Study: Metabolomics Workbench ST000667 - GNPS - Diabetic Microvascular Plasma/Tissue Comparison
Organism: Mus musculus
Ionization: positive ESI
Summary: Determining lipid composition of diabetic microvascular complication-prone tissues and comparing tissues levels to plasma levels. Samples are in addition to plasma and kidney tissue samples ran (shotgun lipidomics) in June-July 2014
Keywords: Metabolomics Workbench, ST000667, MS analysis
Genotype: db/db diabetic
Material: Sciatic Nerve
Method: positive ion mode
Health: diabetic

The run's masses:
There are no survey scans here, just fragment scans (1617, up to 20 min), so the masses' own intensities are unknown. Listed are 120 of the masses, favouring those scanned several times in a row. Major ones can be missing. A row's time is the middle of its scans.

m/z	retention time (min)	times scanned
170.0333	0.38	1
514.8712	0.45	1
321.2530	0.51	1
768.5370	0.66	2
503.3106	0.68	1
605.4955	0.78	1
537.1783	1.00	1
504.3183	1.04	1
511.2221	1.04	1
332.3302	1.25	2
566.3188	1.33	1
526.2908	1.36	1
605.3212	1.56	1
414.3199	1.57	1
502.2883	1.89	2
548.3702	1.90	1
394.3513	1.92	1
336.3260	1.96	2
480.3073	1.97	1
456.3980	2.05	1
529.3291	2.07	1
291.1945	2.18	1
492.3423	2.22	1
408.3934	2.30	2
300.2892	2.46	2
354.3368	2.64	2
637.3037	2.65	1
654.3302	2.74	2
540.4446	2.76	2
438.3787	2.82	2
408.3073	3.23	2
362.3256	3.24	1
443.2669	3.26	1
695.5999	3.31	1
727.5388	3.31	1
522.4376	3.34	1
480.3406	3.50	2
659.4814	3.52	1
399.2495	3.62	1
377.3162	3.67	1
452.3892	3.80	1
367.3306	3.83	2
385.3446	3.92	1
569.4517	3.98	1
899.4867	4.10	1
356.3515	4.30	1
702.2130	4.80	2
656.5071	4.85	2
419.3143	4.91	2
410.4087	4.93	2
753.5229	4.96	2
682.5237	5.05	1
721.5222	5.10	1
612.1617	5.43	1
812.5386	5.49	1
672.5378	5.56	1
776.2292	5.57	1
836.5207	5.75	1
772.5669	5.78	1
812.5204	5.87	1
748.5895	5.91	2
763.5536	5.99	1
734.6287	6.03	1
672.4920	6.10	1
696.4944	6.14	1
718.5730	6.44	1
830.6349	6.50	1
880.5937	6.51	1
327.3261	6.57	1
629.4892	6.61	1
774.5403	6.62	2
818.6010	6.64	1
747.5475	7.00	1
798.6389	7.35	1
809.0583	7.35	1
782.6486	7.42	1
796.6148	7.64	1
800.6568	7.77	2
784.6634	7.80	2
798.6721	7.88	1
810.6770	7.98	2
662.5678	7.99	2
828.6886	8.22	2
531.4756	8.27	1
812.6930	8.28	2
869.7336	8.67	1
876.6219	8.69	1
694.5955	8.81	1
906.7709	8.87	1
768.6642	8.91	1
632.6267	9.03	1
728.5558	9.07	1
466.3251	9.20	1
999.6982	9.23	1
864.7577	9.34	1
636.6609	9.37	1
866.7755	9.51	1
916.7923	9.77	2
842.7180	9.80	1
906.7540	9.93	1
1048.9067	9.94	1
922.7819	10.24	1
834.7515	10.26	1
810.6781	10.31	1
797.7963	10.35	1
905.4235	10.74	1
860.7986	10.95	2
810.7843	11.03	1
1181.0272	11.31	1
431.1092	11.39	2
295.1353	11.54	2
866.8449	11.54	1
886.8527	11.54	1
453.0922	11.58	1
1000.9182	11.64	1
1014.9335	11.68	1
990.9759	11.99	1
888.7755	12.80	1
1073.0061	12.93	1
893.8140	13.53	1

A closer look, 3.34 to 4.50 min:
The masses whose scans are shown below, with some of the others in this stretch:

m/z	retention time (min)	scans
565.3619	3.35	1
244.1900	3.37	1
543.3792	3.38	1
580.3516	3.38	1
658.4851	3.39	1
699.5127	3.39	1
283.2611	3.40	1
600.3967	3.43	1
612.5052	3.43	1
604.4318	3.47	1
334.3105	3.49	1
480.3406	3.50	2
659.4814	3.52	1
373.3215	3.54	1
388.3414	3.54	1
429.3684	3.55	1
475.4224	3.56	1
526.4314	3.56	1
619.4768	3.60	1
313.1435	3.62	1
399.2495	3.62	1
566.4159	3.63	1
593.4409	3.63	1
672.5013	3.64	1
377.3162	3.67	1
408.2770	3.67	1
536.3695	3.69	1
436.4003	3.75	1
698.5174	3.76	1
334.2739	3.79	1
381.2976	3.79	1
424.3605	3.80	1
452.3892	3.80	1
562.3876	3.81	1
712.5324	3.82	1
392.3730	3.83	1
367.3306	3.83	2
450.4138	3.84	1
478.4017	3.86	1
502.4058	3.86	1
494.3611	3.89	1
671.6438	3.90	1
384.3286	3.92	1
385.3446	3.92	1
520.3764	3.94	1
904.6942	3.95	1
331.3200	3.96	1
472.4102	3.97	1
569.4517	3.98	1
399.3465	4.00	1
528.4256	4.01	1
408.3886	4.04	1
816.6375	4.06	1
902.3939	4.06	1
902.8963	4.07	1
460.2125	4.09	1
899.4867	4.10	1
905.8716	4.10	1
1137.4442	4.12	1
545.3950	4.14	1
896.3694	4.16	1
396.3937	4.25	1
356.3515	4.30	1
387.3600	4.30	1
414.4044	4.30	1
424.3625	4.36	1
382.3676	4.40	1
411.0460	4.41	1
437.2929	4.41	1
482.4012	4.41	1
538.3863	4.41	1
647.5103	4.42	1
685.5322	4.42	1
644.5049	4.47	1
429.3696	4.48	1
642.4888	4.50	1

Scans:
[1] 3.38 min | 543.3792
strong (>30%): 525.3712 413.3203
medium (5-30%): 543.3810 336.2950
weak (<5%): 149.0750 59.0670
Ion C29H55N2O5S+, likely [M+H]+ of C29H54N2O5S; structure open. Confidence 0.93.
Candidates for C29H54N2O5S [M+H]+, with the chance of each:
  0.17 CCCCCCCCC=CCCCCCCCC(=O)SCCNC(=O)CCNC(=O)C(O)C(C)(C)CO (in silico)
  0.83 none of these
Peak formulas, by exact mass:
  543.3810 C29H55N2O5S+ (precursor)
  525.3712 C29H53N2O4S+ loss of H2O

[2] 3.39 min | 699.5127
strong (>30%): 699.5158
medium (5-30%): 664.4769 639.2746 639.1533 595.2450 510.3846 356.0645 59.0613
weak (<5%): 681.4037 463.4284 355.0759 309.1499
Losses from the precursor: H2O + NH3 to 664.4769. Low-mass fragments fit 59.0613 C2H7N2+. No confident formula. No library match.

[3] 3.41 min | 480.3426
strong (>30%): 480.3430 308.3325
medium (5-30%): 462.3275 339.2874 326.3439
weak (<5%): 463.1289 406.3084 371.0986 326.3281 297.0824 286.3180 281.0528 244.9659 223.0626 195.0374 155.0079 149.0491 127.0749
A weak lead: LPC O-16:1, C24H50NO6P, [M+H]+. Confidence 0.65.
Peak formulas, by exact mass:
  480.3430 C24H51NO6P+ (precursor)
  406.3084 C21H45NO4P+ loss of C3H6O2
  339.2874 C21H39O3+
  326.3439 C21H44NO+ loss of C3H7O5P
  308.3325 C21H42N+ loss of C3H9O6P
  127.0749 C7H11O2+

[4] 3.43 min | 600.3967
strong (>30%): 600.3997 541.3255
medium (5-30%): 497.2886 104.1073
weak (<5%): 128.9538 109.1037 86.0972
Probably LPC 22:1, C30H60NO7P, as [M+Na]+. This ion alone may not settle the call. Confidence 0.79.
Peak formulas, by exact mass:
  600.3997 C30H60NNaO7P+ (precursor)
  541.3255 C27H51NaO7P+ loss of C3H9N
  104.1073 C5H14NO+

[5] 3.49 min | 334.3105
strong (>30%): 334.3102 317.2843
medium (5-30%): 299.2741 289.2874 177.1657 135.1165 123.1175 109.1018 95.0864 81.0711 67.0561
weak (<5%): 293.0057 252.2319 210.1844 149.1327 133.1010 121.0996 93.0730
Composition C22H40NO+; not identified further. Confidence 0.99.
Peak formulas, by exact mass:
  334.3102 C22H40NO+ (precursor)
  317.2843 C22H37O+ loss of NH3
  299.2741 C22H35+ loss of H2O + NH3
  289.2874 C21H37+ loss of CH3NO
  252.2319 C16H30NO+ loss of C6H10
  210.1844 C13H24NO+ loss of C9H16
  149.1327 C11H17+ loss of C11H23NO
  135.1165 C10H15+ loss of C12H25NO
  133.1010 C10H13+
  123.1175 C9H15+
  109.1018 C8H13+
  95.0864 C7H11+
  81.0711 C6H9+

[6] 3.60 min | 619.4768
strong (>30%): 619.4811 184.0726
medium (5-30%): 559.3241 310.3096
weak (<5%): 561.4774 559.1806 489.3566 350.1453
[M+H]+ of SM 28:1;O2, C33H67N2O6P (rule-based lipid annotation). Only the total of carbons and double bonds is known.
Peak formulas, by exact mass:
  619.4811 C33H68N2O6P+ (precursor)
  310.3096 C20H40NO+
  184.0726 C5H15NO4P+

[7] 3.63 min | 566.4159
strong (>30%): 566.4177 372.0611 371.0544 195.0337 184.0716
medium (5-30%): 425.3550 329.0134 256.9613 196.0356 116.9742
Tentative composition C29H61NO7P+. Some main peaks are unassigned, so the spectrum may be mixed.

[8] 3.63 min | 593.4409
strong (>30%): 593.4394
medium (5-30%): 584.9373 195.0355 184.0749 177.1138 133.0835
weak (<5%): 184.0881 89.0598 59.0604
Low-mass fragments fit 89.0598 C4H9O2+, 59.0604 C2H7N2+. No confident formula. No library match.

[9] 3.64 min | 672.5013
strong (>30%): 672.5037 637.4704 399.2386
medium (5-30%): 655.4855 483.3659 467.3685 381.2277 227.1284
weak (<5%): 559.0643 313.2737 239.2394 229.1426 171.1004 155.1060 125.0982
Tentative composition C37H70NO9+.
Peak formulas, by exact mass:
  672.5037 C37H70NO9+ (precursor)
  637.4704 C37H65O8+ loss of H2O + NH3
  483.3659 C28H51O6+ loss of C9H19NO3
  399.2386 C21H35O7+
  313.2737 C19H37O3+
  227.1284 C12H19O4+
  171.1004 C9H15O3+
  155.1060 C9H15O2+

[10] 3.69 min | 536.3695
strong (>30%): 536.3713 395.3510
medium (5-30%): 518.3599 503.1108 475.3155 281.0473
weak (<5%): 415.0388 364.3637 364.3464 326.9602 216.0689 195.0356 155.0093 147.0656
Fragments are those of a lysophosphatidylethanolamine. Mass fits LPE 22:1, C27H54NO7P, as [M+H]+. Double-bond position and branching are not determined.
Peak formulas, by exact mass:
  536.3713 C27H55NO7P+ (precursor)
  518.3599 C27H53NO6P+ loss of H2O
  475.3155 C25H48O6P+ loss of C2H7NO
  395.3510 C25H47O3+ loss of C2H8NO4P
  155.0093 C3H8O5P+

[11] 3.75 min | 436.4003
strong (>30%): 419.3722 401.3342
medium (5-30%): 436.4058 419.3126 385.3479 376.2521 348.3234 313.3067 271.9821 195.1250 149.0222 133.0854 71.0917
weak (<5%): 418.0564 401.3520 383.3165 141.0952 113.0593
Ion C24H54NO5+, likely [M+NH4]+ of C24H50O5; structure open. This scan alone may not settle the call. Confidence 0.86.
Candidates for C24H50O5 [M+NH4]+, with the chance of each:
  0.37 2-[2-[2-(2-hexadecoxyethoxy)ethoxy]ethoxy]ethanol, CCCCCCCCCCCCCCCCOCCOCCOCCOCCO
  0.63 none of these
Peak formulas, by exact mass:
  419.3722 C24H51O5+ loss of NH3
  113.0593 C6H9O2+

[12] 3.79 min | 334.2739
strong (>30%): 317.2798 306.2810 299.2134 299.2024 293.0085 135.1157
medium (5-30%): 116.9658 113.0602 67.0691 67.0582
Tentative composition C21H36NO2+.

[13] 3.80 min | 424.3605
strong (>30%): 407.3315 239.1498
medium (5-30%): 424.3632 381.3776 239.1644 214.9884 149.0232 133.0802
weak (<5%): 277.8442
Likely Laureth-5, CCCCCCCCCCCCOCCOCCOCCOCCOCCO or a close isomer (C22H46O6, [M+NH4]+).

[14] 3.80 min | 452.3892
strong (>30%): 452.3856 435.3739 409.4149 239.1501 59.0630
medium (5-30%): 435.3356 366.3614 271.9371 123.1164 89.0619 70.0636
Composition C24H54NO6+; not identified further. This scan alone may not settle the call.

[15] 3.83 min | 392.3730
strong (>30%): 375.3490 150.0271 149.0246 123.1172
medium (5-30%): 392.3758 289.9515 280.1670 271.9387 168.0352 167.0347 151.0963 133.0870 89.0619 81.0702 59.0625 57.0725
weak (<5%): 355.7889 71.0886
Ion C22H50NO4+, likely [M+NH4]+ of C22H46O4; structure open.

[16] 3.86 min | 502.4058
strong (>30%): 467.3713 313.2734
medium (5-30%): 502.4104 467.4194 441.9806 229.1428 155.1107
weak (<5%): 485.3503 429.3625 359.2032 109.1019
Tentative composition C28H56NO6+.
Peak formulas, by exact mass:
  502.4104 C28H56NO6+ (precursor)
  467.3713 C28H51O5+ loss of H2O + NH3
  313.2734 C19H37O3+ loss of C9H19NO3
  229.1428 C12H21O4+
  109.1019 C8H13+

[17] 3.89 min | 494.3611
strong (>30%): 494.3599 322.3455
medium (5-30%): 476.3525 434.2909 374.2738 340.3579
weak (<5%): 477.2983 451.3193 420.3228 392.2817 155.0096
Probably LPE O-20:1, C25H52NO6P, as [M+H]+. Confidence 0.88.
Peak formulas, by exact mass:
  494.3599 C25H53NO6P+ (precursor)
  476.3525 C25H51NO5P+ loss of H2O
  420.3228 C22H47NO4P+ loss of C3H6O2
  340.3579 C22H46NO+ loss of C3H7O5P
  322.3455 C22H44N+ loss of C3H9O6P

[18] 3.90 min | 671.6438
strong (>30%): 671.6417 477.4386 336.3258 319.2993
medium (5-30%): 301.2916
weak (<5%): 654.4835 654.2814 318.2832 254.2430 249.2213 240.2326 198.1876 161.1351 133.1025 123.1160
Composition C44H83N2O2+; not identified further. Confidence 0.98.
Peak formulas, by exact mass:
  671.6417 C44H83N2O2+ (precursor)
  477.4386 C30H57N2O2+ loss of C14H26
  336.3258 C22H42NO+
  319.2993 C22H39O+
  301.2916 C22H37+

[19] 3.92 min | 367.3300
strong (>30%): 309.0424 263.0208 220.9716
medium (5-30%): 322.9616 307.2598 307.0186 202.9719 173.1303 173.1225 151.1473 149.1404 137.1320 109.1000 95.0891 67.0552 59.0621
Low-mass fragments fit 149.1404 C5H17N4O+, 67.0552 C5H7+. No confident formula. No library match.

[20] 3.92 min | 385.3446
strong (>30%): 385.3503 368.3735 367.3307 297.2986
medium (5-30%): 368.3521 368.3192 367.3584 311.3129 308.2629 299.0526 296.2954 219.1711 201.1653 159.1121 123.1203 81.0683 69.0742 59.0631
Losses from the precursor: NH3 to 368.3192. No confident formula. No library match.

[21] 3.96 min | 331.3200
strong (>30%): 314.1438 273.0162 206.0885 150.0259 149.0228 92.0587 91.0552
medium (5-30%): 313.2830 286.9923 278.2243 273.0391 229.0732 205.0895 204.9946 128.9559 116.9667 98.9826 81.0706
Low-mass fragments fit 91.0552 C7H7+, 81.0706 C6H9+. No confident formula. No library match.

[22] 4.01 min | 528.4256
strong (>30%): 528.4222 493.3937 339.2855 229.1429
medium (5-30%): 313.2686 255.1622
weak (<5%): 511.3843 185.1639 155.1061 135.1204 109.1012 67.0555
Ion C30H58NO6+, likely [M+NH4]+ of C30H54O6; structure open. Confidence 0.94.
Peak formulas, by exact mass:
  528.4222 C30H58NO6+ (precursor)
  493.3937 C30H53O5+ loss of H2O + NH3
  229.1429 C12H21O4+
  155.1061 C9H15O2+
  109.1012 C8H13+

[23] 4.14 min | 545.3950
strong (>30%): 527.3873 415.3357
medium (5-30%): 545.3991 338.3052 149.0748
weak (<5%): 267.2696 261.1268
Ion C29H57N2O5S+, likely [M+H]+ of C29H56N2O5S; structure open. Confidence 0.94. Class: Fatty Acyls.
Candidates for C29H56N2O5S [M+H]+, with the chance of each:
  0.17 CCCCCCCCCCCCCCCCCC(=O)SCCNC(=O)CCNC(=O)C(O)C(C)(C)CO (in silico)
  0.83 none of these
Peak formulas, by exact mass:
  545.3991 C29H57N2O5S+ (precursor)
  527.3873 C29H55N2O4S+ loss of H2O
  338.3052 C21H40NO2+
  149.0748 C5H13N2OS+

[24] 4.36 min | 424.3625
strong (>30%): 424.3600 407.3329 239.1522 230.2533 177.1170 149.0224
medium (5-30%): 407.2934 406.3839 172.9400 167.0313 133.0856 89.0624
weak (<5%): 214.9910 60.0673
Tentative composition C22H50NO6+. This scan alone may not settle the call.

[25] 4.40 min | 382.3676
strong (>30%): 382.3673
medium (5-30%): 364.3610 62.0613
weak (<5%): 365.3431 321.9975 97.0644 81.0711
Level 3: NAE 22:1 | C24H47NO2 | [M+H]+.
Peak formulas, by exact mass:
  382.3673 C24H48NO2+ (precursor)
  365.3431 C24H45O2+ loss of NH3
  364.3610 C24H46NO+ loss of H2O
  97.0644 C6H9O+
  81.0711 C6H9+
  62.0613 C2H8NO+

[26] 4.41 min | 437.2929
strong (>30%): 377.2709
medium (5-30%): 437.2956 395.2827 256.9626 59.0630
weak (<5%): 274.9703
Losses from the precursor: C2H2O to 395.2827. Formula candidates: C22H45O6S+, score 0.09. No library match.

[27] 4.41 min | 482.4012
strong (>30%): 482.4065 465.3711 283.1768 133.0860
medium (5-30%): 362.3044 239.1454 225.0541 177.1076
Ion C25H56NO7+, likely [M+NH4]+ of C25H52O7; structure open. Confidence 0.92.
Candidates for C25H52O7 [M+NH4]+, with the chance of each:
  0.20 CCCCCCCCCCCCCOCCOCCOCCOCCOCCOCCO
  0.10 CCCCCCCCCCCC(C)OCCOCCOCCOCCOCCOCCO (in silico)
  0.70 none of these
Peak formulas, by exact mass:
  482.4065 C25H56NO7+ (precursor)
  283.1768 C12H27O7+ loss of C13H29N

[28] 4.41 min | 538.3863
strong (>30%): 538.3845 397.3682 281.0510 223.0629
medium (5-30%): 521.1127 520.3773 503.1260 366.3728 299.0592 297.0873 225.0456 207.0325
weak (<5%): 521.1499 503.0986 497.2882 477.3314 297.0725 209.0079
Level 3: LPE 22:0 | C27H56NO7P | [M+H]+.
Peak formulas, by exact mass:
  538.3845 C27H57NO7P+ (precursor)
  520.3773 C27H55NO6P+ loss of H2O
  477.3314 C25H50O6P+ loss of C2H7NO
  397.3682 C25H49O3+ loss of C2H8NO4P
  366.3728 C24H48NO+ loss of C3H9O6P

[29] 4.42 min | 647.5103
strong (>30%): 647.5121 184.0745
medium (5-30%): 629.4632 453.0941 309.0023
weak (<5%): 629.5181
Level 3: SM 30:1;O2 | C35H71N2O6P | [M+H]+. Sum composition; the individual chains are not resolved.

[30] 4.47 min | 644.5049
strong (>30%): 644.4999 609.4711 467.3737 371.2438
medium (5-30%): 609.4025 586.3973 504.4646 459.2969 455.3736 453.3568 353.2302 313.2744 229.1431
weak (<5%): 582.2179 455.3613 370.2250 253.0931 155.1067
Losses from the precursor: H2O + NH3 to 609.4711. Formula candidates: C36H70NO8+, score 0.36. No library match.

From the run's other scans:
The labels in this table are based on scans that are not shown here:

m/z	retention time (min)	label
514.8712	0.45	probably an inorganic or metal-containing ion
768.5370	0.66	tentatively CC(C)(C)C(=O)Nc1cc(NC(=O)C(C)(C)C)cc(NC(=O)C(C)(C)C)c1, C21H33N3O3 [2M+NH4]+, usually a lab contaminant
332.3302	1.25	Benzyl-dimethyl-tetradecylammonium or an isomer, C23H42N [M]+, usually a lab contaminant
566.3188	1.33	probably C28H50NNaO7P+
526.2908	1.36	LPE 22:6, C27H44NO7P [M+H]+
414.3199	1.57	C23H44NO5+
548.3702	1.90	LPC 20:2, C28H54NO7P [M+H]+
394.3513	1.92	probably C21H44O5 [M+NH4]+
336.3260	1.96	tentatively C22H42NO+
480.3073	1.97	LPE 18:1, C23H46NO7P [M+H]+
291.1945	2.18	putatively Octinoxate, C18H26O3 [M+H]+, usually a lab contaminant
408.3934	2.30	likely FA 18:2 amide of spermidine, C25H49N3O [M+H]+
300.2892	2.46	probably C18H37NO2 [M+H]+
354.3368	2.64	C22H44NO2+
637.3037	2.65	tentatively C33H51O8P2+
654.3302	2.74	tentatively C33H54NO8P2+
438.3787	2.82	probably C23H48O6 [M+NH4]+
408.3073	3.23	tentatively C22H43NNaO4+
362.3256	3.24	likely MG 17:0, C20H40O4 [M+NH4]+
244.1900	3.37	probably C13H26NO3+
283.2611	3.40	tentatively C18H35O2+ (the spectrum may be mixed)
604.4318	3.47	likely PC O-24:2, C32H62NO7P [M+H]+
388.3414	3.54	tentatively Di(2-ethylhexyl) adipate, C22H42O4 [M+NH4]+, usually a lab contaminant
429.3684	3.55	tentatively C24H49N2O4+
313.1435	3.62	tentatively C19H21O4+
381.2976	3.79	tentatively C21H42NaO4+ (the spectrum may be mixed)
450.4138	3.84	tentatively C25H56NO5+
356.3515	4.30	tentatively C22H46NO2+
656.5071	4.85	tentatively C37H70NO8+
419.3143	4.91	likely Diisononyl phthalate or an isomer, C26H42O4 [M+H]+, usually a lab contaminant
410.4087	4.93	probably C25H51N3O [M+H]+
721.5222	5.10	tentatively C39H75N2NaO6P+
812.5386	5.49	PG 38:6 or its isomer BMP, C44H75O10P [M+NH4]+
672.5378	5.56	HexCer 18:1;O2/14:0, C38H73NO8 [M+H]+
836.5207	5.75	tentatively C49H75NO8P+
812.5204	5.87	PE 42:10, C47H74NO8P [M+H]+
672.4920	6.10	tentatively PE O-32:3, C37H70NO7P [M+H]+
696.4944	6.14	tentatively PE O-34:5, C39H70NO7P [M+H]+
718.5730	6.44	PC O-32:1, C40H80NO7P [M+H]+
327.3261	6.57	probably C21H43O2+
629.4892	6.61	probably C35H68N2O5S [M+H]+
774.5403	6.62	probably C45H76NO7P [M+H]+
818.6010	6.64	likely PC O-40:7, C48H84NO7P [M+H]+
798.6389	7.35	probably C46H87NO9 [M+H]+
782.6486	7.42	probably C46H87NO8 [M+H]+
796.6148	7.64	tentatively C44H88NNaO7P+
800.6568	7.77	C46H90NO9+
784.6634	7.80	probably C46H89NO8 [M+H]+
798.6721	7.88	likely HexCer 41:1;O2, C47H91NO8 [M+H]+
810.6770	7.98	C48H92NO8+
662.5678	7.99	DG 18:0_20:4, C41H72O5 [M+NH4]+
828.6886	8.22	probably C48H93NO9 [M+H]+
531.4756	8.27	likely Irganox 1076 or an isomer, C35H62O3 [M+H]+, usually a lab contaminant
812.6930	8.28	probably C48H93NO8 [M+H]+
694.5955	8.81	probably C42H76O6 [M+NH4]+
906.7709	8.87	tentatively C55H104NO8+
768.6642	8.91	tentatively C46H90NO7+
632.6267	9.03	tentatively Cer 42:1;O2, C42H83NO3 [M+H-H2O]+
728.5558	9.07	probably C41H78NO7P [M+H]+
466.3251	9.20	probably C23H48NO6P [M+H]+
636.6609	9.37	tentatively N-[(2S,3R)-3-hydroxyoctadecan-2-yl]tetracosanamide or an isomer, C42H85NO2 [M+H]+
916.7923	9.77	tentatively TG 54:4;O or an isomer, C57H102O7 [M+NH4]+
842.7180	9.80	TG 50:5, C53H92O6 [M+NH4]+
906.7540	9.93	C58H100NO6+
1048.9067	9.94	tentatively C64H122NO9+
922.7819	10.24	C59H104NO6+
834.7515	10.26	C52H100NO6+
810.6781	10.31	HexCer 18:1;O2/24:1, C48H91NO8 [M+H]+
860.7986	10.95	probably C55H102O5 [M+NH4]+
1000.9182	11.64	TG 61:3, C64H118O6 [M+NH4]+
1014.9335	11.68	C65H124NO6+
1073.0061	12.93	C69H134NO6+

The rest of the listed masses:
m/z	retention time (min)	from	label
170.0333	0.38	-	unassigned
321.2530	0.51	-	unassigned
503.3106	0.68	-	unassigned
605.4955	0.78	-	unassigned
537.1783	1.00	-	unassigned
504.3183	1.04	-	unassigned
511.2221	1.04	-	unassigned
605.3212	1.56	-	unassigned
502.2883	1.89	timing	probably [M+Na]+ of the molecule that gives 480.3073 (LPE 18:1)
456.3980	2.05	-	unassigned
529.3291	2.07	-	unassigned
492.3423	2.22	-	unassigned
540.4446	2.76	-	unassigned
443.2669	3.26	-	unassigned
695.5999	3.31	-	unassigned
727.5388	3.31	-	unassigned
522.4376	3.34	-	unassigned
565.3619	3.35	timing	probably [M+Na]+ of the molecule that gives 543.3792 (C29H54N2O5S)
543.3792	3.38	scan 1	probably C29H54N2O5S [M+H]+
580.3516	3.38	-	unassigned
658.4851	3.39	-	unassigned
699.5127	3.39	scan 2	unassigned
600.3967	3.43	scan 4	likely LPC 22:1, C30H60NO7P [M+Na]+
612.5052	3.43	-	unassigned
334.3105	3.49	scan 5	C22H40NO+
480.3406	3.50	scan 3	tentatively LPC O-16:1, C24H50NO6P [M+H]+
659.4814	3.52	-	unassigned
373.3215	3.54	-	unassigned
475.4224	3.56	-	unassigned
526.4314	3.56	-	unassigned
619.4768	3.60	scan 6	SM 28:1;O2, C33H67N2O6P [M+H]+
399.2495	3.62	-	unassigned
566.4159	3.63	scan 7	tentatively C29H61NO7P+ (the spectrum may be mixed)
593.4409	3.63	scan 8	unassigned
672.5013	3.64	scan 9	tentatively C37H70NO9+
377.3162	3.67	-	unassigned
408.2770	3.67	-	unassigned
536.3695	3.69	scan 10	LPE 22:1, C27H54NO7P [M+H]+
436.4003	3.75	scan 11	probably C24H50O5 [M+NH4]+
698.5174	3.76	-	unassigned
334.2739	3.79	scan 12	tentatively C21H36NO2+
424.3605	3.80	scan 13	likely Laureth-5 or an isomer, C22H46O6 [M+NH4]+, usually a lab contaminant
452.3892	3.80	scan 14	probably C24H54NO6+
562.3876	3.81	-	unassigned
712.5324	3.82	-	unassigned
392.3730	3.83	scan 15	probably C22H46O4 [M+NH4]+
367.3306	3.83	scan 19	unassigned
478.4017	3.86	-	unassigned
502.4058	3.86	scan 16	tentatively C28H56NO6+
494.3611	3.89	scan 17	likely LPE O-20:1, C25H52NO6P [M+H]+
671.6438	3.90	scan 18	C44H83N2O2+
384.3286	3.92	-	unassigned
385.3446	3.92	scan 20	unassigned
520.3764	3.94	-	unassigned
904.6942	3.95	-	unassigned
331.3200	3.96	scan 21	unassigned
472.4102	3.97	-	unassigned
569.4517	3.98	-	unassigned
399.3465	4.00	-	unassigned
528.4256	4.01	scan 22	probably C30H54O6 [M+NH4]+
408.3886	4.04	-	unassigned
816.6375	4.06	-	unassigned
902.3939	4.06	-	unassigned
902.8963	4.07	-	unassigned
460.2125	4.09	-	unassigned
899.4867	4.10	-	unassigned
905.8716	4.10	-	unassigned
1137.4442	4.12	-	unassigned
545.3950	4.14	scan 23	probably C29H56N2O5S [M+H]+
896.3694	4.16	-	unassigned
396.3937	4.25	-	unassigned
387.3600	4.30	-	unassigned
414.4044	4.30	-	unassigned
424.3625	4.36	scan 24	tentatively C22H50NO6+
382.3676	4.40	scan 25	NAE 22:1, C24H47NO2 [M+H]+
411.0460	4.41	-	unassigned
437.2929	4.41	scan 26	unassigned
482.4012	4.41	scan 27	probably C25H52O7 [M+NH4]+
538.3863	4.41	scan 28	LPE 22:0, C27H56NO7P [M+H]+
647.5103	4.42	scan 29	SM 30:1;O2, C35H71N2O6P [M+H]+
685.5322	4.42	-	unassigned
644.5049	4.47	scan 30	unassigned
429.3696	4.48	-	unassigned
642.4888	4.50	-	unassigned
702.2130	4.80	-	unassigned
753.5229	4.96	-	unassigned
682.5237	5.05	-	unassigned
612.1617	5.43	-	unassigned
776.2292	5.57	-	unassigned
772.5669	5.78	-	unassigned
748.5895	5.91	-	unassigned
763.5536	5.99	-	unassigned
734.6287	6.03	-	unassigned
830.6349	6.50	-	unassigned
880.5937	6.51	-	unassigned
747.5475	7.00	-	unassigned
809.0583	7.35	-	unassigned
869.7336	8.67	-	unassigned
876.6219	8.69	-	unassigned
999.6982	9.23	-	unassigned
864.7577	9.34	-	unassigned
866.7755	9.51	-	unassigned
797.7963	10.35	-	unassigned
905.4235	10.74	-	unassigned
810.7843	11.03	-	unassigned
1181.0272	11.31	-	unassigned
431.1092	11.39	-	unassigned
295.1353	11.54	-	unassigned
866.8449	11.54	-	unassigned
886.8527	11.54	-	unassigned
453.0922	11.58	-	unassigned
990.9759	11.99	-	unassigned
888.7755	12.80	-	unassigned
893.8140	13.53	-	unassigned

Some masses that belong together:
- At 1.97 min, 2 masses probably come from one molecule, LPE 18:1 (C23H46NO7P): 480.3073 [M+H]+ and 502.2883 [M+Na]+.
- At 3.38 min, 2 masses probably come from one molecule, C29H54N2O5S: 543.3792 [M+H]+ and 565.3619 [M+Na]+.